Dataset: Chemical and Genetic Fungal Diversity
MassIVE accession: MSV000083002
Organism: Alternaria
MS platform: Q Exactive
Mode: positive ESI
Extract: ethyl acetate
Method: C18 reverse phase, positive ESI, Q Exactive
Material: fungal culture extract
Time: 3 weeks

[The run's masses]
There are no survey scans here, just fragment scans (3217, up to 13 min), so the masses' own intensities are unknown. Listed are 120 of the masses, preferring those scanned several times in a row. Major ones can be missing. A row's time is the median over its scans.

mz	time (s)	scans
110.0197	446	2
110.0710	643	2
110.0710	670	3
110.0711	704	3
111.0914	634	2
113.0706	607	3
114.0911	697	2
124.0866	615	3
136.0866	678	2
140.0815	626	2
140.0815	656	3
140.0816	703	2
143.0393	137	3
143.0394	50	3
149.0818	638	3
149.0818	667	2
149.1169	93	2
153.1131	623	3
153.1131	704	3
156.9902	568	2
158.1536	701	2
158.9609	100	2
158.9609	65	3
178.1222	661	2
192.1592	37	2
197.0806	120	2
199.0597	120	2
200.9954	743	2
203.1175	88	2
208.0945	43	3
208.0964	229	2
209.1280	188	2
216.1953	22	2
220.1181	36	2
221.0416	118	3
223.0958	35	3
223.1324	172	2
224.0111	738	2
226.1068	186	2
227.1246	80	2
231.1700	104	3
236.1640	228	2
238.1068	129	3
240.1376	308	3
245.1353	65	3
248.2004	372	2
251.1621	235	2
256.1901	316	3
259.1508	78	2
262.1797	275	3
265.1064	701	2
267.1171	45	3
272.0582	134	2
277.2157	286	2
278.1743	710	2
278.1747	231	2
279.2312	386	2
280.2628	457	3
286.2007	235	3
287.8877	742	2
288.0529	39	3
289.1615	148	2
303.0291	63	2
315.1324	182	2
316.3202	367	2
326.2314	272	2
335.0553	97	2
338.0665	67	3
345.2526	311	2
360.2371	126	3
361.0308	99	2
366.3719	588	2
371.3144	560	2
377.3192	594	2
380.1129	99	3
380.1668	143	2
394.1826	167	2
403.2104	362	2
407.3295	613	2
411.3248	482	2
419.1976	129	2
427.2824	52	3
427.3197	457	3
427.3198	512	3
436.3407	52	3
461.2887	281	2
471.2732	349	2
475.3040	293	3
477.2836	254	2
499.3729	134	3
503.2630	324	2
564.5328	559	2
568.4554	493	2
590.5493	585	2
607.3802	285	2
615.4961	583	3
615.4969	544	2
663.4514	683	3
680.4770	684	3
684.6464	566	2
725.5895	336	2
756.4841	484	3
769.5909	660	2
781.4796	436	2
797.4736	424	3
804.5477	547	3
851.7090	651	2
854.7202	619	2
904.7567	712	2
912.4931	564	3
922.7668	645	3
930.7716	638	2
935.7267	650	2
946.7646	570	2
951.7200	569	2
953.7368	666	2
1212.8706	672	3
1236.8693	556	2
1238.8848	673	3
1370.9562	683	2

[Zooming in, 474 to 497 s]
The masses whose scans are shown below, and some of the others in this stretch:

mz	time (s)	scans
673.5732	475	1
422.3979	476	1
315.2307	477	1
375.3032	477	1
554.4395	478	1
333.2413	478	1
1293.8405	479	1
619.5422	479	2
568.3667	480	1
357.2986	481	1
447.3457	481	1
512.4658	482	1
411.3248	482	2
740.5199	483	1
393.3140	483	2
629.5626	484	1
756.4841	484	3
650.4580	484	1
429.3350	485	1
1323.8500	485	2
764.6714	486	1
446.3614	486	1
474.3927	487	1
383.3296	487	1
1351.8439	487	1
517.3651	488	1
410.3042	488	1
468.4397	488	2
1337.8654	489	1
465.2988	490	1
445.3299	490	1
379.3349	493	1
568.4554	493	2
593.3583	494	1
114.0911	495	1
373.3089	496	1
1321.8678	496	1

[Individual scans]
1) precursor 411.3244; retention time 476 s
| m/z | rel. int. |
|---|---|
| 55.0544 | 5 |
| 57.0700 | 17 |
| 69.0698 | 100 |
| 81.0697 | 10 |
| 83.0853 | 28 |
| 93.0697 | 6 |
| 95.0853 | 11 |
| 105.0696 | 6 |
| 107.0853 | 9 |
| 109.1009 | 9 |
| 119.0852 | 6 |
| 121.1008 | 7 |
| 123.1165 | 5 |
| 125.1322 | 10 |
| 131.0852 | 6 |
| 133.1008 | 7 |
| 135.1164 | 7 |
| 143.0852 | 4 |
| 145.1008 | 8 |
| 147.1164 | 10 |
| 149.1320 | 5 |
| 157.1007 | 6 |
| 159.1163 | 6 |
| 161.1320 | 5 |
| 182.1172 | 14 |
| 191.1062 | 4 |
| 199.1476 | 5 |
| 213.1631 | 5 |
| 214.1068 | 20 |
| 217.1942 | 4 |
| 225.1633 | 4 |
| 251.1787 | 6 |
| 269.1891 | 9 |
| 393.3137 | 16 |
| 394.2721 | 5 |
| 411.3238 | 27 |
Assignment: C28H43O2+; most likely C28H42O2 as [M+H]+. No structure assigned. Confidence 0.78. Likely class: Steroids and steroid derivatives.
Peaks: 55.0544: C4H7+; 57.0700: C4H9+; 69.0698: C5H9+; 81.0697: C6H9+; 83.0853: C6H11+; 93.0697: C7H9+; 95.0853: C7H11+; 105.0696: C8H9+; 107.0853: C8H11+; 109.1009: C8H13+; 119.0852: C9H11+; 123.1165: C9H15+; 125.1322: C9H17+; 131.0852: C10H11+; 133.1008: C10H13+; 135.1164: C10H15+; 143.0852: C11H11+; 145.1008: C11H13+; 147.1164: C11H15+; 149.1320: C11H17+; 157.1007: C12H13+; 159.1163: C12H15+; 161.1320: C12H17+; 191.1062: C12H15O2+; 199.1476: C15H19+; 213.1631: C16H21+; 217.1942: C16H25+; 225.1633: C17H21+; 251.1787: C19H23+; 269.1891: C19H25O+; 393.3137: C28H41O+; 411.3238: C28H43O2+ precursor
Chance of each structure for C28H42O2 [M+H]+: cyathisterone, CC(C)C(C)C=CC(C)C1CCC2C3=CC(=O)C4CC(=O)CCC4(C)C3CCC21C, p=8%; CC(C)C(C)C=CC(C)C1CCC2C3=CC=C4CC(O)CCC4(C)C3C(=O)CC21C, p=4%; something else, p=88%

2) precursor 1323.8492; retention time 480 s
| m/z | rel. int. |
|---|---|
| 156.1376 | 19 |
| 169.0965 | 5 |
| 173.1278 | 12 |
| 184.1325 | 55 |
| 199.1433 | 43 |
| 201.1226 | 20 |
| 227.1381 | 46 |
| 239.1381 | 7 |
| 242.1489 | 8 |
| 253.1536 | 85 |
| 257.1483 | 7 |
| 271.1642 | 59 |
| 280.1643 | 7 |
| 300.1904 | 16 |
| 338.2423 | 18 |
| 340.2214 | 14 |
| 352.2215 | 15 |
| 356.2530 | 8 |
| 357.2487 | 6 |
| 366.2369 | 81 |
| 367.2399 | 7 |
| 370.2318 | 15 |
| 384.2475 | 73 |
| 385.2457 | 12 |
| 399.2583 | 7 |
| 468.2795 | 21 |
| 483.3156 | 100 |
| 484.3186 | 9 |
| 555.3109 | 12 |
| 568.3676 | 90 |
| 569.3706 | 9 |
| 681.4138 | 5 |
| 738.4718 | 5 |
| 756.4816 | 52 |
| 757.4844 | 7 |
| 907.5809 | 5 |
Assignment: Small ions: 173.1278 C8H17N2O2+, 156.1376 C9H18NO+. No confident formula. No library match.

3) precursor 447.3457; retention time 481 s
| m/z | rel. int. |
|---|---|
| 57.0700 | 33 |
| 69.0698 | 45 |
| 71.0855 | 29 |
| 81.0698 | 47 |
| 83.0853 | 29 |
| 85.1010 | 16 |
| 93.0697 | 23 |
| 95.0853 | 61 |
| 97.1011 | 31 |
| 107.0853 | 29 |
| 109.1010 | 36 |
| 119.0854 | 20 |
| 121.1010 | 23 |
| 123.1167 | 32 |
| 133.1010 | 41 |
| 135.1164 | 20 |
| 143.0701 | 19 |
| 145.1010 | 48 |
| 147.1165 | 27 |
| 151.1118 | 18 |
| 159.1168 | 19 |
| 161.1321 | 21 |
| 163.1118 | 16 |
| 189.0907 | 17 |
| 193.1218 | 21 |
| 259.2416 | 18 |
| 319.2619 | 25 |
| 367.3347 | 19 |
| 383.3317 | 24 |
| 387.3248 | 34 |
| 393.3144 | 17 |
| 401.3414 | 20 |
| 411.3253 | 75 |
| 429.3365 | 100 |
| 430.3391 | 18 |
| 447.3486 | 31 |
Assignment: The ion is C28H47O4+. Confidence 1.00.
Peaks: 57.0700: C4H9+; 69.0698: C5H9+; 71.0855: C5H11+; 81.0698: C6H9+; 83.0853: C6H11+; 85.1010: C6H13+; 93.0697: C7H9+; 95.0853: C7H11+; 97.1011: C7H13+; 107.0853: C8H11+; 109.1010: C8H13+; 119.0854: C9H11+; 123.1167: C9H15+; 133.1010: C10H13+; 135.1164: C10H15+; 143.0701: C7H11O3+; 145.1010: C11H13+; 147.1165: C11H15+; 151.1118: C10H15O+; 159.1168: C12H15+; 161.1321: C12H17+; 163.1118: C11H15O+; 189.0907: C12H13O2+; 193.1218: C12H17O2+; 259.2416: C19H31+; 319.2619: C21H35O2+; 367.3347: C27H43+; 387.3248: C26H43O2+; 393.3144: C28H41O+; 401.3414: C27H45O2+; 411.3253: C28H43O2+; 429.3365: C28H45O3+; 447.3486: C28H47O4+ precursor

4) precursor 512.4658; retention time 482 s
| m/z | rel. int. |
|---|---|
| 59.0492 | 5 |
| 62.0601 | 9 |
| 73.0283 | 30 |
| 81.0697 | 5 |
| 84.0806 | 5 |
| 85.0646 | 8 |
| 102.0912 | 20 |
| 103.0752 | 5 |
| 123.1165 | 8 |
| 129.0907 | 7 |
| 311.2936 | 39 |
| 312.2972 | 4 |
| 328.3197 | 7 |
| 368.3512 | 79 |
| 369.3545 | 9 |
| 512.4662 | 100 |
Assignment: The ion is C31H62NO4+. Confidence 0.97. Likely class: Fatty Acyls.
Peaks: 59.0492: C3H7O+; 62.0601: C2H8NO+; 73.0283: C3H5O2+; 81.0697: C6H9+; 84.0806: C5H10N+; 85.0646: C5H9O+; 102.0912: C5H12NO+; 103.0752: C5H11O2+; 123.1165: C9H15+; 129.0907: C7H13O2+; 311.2936: C20H39O2+; 328.3197: C20H42NO2+; 368.3512: C23H46NO2+; 512.4662: C31H62NO4+ precursor

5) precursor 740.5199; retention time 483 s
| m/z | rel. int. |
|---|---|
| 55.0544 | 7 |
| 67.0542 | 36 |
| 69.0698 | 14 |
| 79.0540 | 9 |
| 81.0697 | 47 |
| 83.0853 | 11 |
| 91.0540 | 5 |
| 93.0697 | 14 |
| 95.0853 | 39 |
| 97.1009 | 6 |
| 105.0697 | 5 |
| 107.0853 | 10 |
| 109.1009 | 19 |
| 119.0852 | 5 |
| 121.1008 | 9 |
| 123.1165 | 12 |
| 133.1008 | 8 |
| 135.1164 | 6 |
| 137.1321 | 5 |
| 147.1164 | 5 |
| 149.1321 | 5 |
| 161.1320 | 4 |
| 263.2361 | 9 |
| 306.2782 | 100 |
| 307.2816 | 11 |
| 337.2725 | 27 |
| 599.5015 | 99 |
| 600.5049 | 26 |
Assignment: Level 3: PE 36:4 | C41H74NO8P | [M+H]+. Only the total of carbons and double bonds is known.
Peaks: 55.0544: C4H7+; 67.0542: C5H7+; 69.0698: C5H9+; 79.0540: C6H7+; 81.0697: C6H9+; 83.0853: C6H11+; 91.0540: C7H7+; 93.0697: C7H9+; 95.0853: C7H11+; 97.1009: C7H13+; 105.0697: C8H9+; 107.0853: C8H11+; 109.1009: C8H13+; 119.0852: C9H11+; 123.1165: C9H15+; 133.1008: C10H13+; 135.1164: C10H15+; 137.1321: C10H17+; 147.1164: C11H15+; 149.1321: C11H17+; 161.1320: C12H17+; 263.2361: C18H31O+; 306.2782: C20H36NO+; 337.2725: C21H37O3+; 599.5015: C39H67O4+

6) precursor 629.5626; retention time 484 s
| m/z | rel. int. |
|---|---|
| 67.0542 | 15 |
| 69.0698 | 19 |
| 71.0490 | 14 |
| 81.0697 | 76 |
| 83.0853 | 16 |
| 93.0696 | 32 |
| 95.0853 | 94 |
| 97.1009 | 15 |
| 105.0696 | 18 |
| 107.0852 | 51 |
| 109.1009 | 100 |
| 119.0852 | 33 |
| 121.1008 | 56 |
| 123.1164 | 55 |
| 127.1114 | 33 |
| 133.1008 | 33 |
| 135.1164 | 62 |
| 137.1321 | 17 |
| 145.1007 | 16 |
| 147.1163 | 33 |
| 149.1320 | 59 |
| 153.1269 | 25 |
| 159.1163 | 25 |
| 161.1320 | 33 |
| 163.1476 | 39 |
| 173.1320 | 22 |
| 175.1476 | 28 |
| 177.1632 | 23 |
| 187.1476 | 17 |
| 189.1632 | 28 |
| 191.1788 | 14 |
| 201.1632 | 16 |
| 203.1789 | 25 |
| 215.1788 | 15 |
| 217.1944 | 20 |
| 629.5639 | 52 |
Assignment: Ranked ion formulas (unconfirmed): C45H73O+ 0.52. The first would be C45H72O as [M+H]+. Assuming C45H73O+: assigned product ions: 217.1944 C16H25+, 215.1788 C16H23+, 203.1789 C15H23+, 201.1632 C15H21+, 191.1788 C14H23+, 189.1632 C14H21+, 187.1476 C14H19+, 177.1632 C13H21+, 175.1476 C13H19+, 173.1320 C13H17+, 163.1476 C12H19+, 161.1320 C12H17+, 159.1163 C12H15+, 153.1269 C10H17O+, 149.1320 C11H17+, 147.1163 C11H15+, 145.1007 C11H13+, 137.1321 C10H17+, 135.1164 C10H15+, 133.1008 C10H13+, 127.1114 C8H15O+, 123.1164 C9H15+, 119.0852 C9H11+, 109.1009 C8H13+, 107.0852 C8H11+, 105.0696 C8H9+, 97.1009 C7H13+, 95.0853 C7H11+, 93.0696 C7H9+, 83.0853 C6H11+, 81.0697 C6H9+, 71.0490 C4H7O+, 69.0698 C5H9+, 67.0542 C5H7+. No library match.

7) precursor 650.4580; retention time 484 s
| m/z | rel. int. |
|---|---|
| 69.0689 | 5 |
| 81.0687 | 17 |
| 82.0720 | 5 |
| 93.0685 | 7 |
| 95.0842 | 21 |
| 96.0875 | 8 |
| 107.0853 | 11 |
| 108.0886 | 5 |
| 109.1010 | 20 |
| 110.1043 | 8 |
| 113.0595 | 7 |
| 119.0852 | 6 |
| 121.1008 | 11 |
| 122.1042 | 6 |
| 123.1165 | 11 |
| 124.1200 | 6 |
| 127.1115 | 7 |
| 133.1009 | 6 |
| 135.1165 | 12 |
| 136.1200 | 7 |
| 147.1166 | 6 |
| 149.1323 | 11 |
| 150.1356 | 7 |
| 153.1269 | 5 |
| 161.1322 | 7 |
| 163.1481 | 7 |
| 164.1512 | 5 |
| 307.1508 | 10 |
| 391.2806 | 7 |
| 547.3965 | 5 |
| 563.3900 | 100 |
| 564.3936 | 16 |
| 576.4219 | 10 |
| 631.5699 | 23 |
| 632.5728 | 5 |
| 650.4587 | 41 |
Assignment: Small ions: 163.1481 C12H19+, 161.1322 C12H17+, 153.1269 C10H17O+, 149.1323 C11H17+, 147.1166 C11H15+, 135.1165 C10H15+, 133.1009 C10H13+, 127.1115 C8H15O+, 123.1165 C9H15+, 119.0852 C9H11+, 113.0595 C6H9O2+, 109.1010 C8H13+, 107.0853 C8H11+. No confident formula. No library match.

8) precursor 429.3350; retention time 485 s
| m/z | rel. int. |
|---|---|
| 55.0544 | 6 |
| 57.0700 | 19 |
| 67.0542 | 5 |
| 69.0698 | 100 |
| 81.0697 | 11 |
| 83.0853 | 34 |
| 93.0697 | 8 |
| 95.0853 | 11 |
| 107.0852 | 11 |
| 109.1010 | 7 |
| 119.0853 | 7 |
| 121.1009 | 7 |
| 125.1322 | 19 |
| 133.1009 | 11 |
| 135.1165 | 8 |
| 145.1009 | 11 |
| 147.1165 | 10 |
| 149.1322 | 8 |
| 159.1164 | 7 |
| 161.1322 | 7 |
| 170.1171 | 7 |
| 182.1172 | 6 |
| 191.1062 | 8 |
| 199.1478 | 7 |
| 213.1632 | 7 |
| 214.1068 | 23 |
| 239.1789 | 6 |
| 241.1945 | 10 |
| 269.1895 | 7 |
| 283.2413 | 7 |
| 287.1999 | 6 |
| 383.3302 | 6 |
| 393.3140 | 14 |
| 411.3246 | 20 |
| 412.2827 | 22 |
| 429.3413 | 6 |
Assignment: The ion is C28H45O3+. Confidence 1.00.
Peaks: 55.0544: C4H7+; 57.0700: C4H9+; 67.0542: C5H7+; 69.0698: C5H9+; 81.0697: C6H9+; 83.0853: C6H11+; 93.0697: C7H9+; 95.0853: C7H11+; 107.0852: C8H11+; 109.1010: C8H13+; 119.0853: C9H11+; 125.1322: C9H17+; 133.1009: C10H13+; 135.1165: C10H15+; 145.1009: C11H13+; 147.1165: C11H15+; 149.1322: C11H17+; 159.1164: C12H15+; 161.1322: C12H17+; 191.1062: C12H15O2+; 199.1478: C15H19+; 213.1632: C16H21+; 239.1789: C18H23+; 241.1945: C18H25+; 269.1895: C19H25O+; 283.2413: C21H31+; 287.1999: C19H27O2+; 383.3302: C27H43O+; 393.3140: C28H41O+; 411.3246: C28H43O2+

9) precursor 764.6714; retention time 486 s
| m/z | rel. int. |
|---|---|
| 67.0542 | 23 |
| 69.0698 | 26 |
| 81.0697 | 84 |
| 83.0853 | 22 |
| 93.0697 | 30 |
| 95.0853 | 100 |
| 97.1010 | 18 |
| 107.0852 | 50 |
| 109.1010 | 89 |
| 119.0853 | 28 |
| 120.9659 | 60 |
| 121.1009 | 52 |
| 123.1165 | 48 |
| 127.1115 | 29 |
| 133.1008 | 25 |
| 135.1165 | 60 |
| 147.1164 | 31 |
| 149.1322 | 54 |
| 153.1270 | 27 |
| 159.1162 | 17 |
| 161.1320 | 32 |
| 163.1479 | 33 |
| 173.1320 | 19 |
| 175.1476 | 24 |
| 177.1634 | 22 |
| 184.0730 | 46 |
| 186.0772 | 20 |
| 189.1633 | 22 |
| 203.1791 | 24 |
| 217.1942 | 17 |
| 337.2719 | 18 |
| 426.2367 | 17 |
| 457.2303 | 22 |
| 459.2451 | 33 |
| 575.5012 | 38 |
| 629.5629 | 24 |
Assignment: Small ions: 173.1320 C13H17+, 163.1479 C12H19+, 161.1320 C12H17+, 159.1162 C12H15+, 153.1270 C10H17O+, 149.1322 C11H17+, 147.1164 C11H15+, 135.1165 C10H15+, 133.1008 C10H13+, 127.1115 C8H15O+, 123.1165 C9H15+, 119.0853 C9H11+, 109.1010 C8H13+, 107.0852 C8H11+, 97.1010 C7H13+, 95.0853 C7H11+, 93.0697 C7H9+, 83.0853 C6H11+, 81.0697 C6H9+, 69.0698 C5H9+, 67.0542 C5H7+. No confident formula. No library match.

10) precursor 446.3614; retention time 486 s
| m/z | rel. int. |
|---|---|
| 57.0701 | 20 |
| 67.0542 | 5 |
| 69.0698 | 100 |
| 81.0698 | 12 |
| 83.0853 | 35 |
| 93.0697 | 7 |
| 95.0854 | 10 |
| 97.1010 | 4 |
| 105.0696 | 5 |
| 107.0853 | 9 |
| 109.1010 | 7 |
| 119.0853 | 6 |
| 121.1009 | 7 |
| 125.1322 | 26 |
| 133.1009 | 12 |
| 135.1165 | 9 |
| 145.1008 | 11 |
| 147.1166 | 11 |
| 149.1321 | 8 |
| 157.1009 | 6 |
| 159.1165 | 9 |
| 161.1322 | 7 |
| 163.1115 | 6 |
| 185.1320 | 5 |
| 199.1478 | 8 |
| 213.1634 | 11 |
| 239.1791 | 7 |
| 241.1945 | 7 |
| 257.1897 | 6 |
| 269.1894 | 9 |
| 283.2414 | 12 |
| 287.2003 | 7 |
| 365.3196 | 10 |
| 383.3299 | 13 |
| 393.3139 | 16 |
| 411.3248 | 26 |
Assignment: C28H48NO3+; most likely C28H44O3 as [M+NH4]+. No structure assigned. Confidence 0.98.
Peaks: 57.0701: C4H9+; 67.0542: C5H7+; 69.0698: C5H9+; 81.0698: C6H9+; 83.0853: C6H11+; 93.0697: C7H9+; 95.0854: C7H11+; 97.1010: C7H13+; 105.0696: C8H9+; 107.0853: C8H11+; 109.1010: C8H13+; 119.0853: C9H11+; 125.1322: C9H17+; 133.1009: C10H13+; 135.1165: C10H15+; 145.1008: C11H13+; 147.1166: C11H15+; 149.1321: C11H17+; 157.1009: C12H13+; 159.1165: C12H15+; 161.1322: C12H17+; 163.1115: C11H15O+; 185.1320: C14H17+; 199.1478: C15H19+; 213.1634: C16H21+; 239.1791: C18H23+; 241.1945: C18H25+; 257.1897: C18H25O+; 283.2414: C21H31+; 287.2003: C19H27O2+; 365.3196: C27H41+; 383.3299: C27H43O+; 393.3139: C28H41O+; 411.3248: C28H43O2+

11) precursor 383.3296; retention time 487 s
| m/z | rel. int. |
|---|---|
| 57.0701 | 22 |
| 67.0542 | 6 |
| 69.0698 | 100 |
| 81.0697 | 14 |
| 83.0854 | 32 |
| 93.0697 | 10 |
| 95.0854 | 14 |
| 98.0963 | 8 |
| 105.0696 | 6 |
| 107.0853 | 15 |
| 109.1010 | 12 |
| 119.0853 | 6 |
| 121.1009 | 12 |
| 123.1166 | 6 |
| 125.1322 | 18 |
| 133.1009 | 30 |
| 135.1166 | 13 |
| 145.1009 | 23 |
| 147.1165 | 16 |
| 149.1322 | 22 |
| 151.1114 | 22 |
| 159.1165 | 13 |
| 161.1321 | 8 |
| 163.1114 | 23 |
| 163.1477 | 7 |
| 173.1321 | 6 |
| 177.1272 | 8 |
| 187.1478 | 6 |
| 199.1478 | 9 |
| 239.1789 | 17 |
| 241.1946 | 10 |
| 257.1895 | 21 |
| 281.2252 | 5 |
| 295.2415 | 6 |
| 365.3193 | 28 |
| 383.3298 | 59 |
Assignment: The ion is C27H43O+. Confidence 1.00.
Peaks: 57.0701: C4H9+; 67.0542: C5H7+; 69.0698: C5H9+; 81.0697: C6H9+; 83.0854: C6H11+; 93.0697: C7H9+; 95.0854: C7H11+; 105.0696: C8H9+; 107.0853: C8H11+; 109.1010: C8H13+; 119.0853: C9H11+; 123.1166: C9H15+; 125.1322: C9H17+; 133.1009: C10H13+; 135.1166: C10H15+; 145.1009: C11H13+; 147.1165: C11H15+; 149.1322: C11H17+; 151.1114: C10H15O+; 159.1165: C12H15+; 161.1321: C12H17+; 163.1114: C11H15O+; 163.1477: C12H19+; 173.1321: C13H17+; 177.1272: C12H17O+; 187.1478: C14H19+; 199.1478: C15H19+; 239.1789: C18H23+; 241.1946: C18H25+; 257.1895: C18H25O+; 281.2252: C21H29+; 295.2415: C22H31+; 365.3193: C27H41+; 383.3298: C27H43O+ precursor

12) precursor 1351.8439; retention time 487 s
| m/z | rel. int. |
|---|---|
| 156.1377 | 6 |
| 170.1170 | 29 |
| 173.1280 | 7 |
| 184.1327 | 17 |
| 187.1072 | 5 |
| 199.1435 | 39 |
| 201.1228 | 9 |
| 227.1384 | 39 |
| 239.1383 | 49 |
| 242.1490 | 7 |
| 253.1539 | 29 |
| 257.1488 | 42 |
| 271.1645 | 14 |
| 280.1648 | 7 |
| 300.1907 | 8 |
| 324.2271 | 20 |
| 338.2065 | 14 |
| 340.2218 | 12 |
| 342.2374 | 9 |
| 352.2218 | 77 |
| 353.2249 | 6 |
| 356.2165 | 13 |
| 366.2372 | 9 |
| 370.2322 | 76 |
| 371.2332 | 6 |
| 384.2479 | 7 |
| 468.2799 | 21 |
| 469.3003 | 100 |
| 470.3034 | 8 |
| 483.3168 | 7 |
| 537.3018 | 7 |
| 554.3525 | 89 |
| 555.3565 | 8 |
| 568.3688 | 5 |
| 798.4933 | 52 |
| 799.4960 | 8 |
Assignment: Small ions: 173.1280 C8H17N2O2+, 170.1170 C9H16NO2+, 156.1377 C9H18NO+. No confident formula. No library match.

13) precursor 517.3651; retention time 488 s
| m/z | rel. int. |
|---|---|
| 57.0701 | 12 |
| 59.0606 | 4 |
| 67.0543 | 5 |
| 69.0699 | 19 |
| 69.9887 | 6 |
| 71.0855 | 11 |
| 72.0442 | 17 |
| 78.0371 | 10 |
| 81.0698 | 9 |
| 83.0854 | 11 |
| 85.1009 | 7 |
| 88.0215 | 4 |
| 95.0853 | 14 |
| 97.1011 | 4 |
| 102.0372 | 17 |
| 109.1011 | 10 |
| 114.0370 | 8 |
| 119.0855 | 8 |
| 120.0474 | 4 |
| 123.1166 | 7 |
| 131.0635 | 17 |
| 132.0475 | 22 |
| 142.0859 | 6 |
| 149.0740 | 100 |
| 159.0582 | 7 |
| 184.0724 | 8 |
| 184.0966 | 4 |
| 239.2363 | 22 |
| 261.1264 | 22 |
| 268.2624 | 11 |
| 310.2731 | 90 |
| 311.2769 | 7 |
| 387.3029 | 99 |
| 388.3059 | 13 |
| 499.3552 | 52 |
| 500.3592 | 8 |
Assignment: C27H53N2O5S+; most likely C27H52N2O5S as [M+H]+. No structure assigned. Confidence 0.98. Likely class: Fatty Acyls.
Peaks: 57.0701: C4H9+; 59.0606: C2H7N2+; 67.0543: C5H7+; 69.0699: C5H9+; 71.0855: C5H11+; 72.0442: C3H6NO+; 78.0371: C2H8NS+; 81.0698: C6H9+; 83.0854: C6H11+; 85.1009: C6H13+; 88.0215: C3H6NS+; 95.0853: C7H11+; 97.1011: C7H13+; 102.0372: C4H8NS+; 109.1011: C8H13+; 114.0370: C5H8NS+; 119.0855: C9H11+; 120.0474: C4H10NOS+; 123.1166: C9H15+; 131.0635: C5H11N2S+; 132.0475: C5H10NOS+; 142.0859: C7H12NO2+; 149.0740: C5H13N2OS+; 159.0582: C6H11N2OS+; 184.0966: C9H14NO3+; 239.2363: C16H31O+; 268.2624: C17H34NO+; 310.2731: C19H36NO2+; 387.3029: C21H43N2O2S+; 499.3552: C27H51N2O4S+
Chance of each structure for C27H52N2O5S [M+H]+: CCCCCCCCCCCCCCCC(=O)SCCNC(=O)CCNC(=O)C(O)C(C)(C)CO (in silico), p=14%; CC(C)CCCCCCCCCCCCC(=O)SCCNC(=O)CCNC(=O)C(O)C(C)(C)CO (in silico), p=3%; something else, p=83%

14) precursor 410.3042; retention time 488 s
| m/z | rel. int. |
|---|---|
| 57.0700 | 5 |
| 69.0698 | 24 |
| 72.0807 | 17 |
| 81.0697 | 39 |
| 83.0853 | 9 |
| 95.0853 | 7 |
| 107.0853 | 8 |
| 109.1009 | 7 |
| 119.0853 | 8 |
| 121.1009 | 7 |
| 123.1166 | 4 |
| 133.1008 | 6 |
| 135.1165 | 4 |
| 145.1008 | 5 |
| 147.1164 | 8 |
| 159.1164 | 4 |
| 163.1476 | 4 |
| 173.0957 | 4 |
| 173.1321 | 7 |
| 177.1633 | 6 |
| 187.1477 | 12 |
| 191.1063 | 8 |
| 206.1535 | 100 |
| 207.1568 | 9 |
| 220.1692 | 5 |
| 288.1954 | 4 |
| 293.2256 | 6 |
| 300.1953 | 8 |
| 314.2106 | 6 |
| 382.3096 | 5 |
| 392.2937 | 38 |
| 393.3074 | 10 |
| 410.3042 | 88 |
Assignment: The ion is C27H40NO2+. Confidence 0.93.
Peaks: 57.0700: C4H9+; 69.0698: C5H9+; 72.0807: C4H10N+; 81.0697: C6H9+; 83.0853: C6H11+; 95.0853: C7H11+; 107.0853: C8H11+; 109.1009: C8H13+; 119.0853: C9H11+; 123.1166: C9H15+; 133.1008: C10H13+; 135.1165: C10H15+; 145.1008: C11H13+; 147.1164: C11H15+; 159.1164: C12H15+; 163.1476: C12H19+; 173.0957: C12H13O+; 173.1321: C13H17+; 177.1633: C13H21+; 187.1477: C14H19+; 191.1063: C12H15O2+; 206.1535: C13H20NO+; 220.1692: C14H22NO+; 288.1954: C18H26NO2+; 293.2256: C22H29+; 300.1953: C19H26NO2+; 314.2106: C20H28NO2+; 382.3096: C26H40NO+; 392.2937: C27H38NO+; 410.3042: C27H40NO2+ precursor

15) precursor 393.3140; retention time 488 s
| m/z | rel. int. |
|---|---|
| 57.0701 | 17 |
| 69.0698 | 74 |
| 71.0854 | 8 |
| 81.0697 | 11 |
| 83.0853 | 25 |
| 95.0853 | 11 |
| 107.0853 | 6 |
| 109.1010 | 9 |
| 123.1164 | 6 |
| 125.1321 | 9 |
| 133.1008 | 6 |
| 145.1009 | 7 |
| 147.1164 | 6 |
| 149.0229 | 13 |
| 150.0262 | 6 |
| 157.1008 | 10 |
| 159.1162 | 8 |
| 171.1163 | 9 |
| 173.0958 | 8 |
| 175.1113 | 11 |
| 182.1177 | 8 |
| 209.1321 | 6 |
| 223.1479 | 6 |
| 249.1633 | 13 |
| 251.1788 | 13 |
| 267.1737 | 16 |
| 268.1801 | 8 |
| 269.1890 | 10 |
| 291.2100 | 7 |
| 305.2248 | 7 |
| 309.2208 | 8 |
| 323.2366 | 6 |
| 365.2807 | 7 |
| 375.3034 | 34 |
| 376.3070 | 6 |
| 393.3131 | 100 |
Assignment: The ion is C28H41O+. Confidence 0.97.
Peaks: 57.0701: C4H9+; 69.0698: C5H9+; 71.0854: C5H11+; 81.0697: C6H9+; 83.0853: C6H11+; 95.0853: C7H11+; 107.0853: C8H11+; 109.1010: C8H13+; 123.1164: C9H15+; 125.1321: C9H17+; 133.1008: C10H13+; 145.1009: C11H13+; 147.1164: C11H15+; 157.1008: C12H13+; 159.1162: C12H15+; 171.1163: C13H15+; 173.0958: C12H13O+; 175.1113: C12H15O+; 209.1321: C16H17+; 223.1479: C17H19+; 249.1633: C19H21+; 251.1788: C19H23+; 267.1737: C19H23O+; 269.1890: C19H25O+; 291.2100: C22H27+; 305.2248: C23H29+; 309.2208: C22H29O+; 323.2366: C23H31O+; 375.3034: C28H39+; 393.3131: C28H41O+ precursor

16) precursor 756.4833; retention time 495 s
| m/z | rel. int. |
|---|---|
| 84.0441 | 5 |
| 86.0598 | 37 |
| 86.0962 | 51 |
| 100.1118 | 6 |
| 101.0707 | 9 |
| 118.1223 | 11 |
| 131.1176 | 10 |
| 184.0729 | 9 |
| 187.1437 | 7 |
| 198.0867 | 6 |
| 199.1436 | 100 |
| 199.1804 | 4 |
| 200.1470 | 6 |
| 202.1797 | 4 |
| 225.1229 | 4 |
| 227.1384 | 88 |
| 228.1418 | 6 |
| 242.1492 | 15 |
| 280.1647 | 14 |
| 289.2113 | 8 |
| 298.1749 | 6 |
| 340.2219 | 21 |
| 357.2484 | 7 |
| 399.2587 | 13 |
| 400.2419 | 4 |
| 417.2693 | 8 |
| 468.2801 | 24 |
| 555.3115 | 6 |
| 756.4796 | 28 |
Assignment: C36H66N7O10+; most likely C36H65N7O10 as [M+H]+. No structure assigned. Confidence 0.81.
Peaks: 84.0441: C4H6NO+; 86.0598: C4H8NO+; 86.0962: C5H12N+; 100.1118: C6H14N+; 101.0707: C4H9N2O+; 118.1223: C6H16NO+; 131.1176: C6H15N2O+; 187.1437: C9H19N2O2+; 198.0867: C8H12N3O3+; 199.1436: C10H19N2O2+; 199.1804: C11H23N2O+; 202.1797: C11H24NO2+; 225.1229: C11H17N2O3+; 227.1384: C11H19N2O3+; 242.1492: C11H20N3O3+; 280.1647: C14H22N3O3+; 289.2113: C14H29N2O4+; 298.1749: C14H24N3O4+; 340.2219: C17H30N3O4+; 357.2484: C17H33N4O4+; 417.2693: C19H37N4O6+; 555.3115: C25H43N6O8+; 756.4796: C36H66N7O10+ precursor

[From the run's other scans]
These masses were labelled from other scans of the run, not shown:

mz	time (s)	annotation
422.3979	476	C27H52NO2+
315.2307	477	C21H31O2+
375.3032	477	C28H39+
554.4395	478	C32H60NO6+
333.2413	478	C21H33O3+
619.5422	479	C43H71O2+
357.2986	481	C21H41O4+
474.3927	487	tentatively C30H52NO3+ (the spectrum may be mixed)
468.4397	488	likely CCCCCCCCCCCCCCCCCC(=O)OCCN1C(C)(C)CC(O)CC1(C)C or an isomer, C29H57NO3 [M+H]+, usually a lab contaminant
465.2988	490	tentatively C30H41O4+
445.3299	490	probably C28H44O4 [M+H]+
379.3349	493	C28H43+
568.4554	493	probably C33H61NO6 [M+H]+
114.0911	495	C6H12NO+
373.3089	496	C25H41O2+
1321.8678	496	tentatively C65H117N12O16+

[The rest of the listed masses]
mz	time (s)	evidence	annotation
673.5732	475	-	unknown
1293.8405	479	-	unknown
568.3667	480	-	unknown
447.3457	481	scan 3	C28H47O4+
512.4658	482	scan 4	C31H62NO4+
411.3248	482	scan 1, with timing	probably [M+H-H2O]+ of the molecule that gives 446.3614 (C28H44O3)
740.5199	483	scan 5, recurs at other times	PE 36:4, C41H74NO8P [M+H]+ (perhaps background, or a peak's tail)
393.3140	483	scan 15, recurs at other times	C28H41O+ (perhaps background, or a peak's tail)
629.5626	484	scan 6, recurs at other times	unknown (perhaps background, or a peak's tail)
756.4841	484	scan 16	probably C36H65N7O10 [M+H]+
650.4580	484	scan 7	unknown
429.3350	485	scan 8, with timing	probably [M+H]+ of the molecule that gives 446.3614 (C28H44O3)
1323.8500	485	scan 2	unknown
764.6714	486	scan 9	unknown
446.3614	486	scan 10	probably C28H44O3 [M+NH4]+
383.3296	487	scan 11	C27H43O+
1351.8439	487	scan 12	unknown
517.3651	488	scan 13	probably C27H52N2O5S [M+H]+
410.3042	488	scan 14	C27H40NO2+
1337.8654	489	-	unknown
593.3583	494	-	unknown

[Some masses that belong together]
- At 486 s, 3 masses probably come from one molecule, C28H44O3: 446.3614 [M+NH4]+, 429.3350 [M+H]+ and 411.3248 [M+H-H2O]+.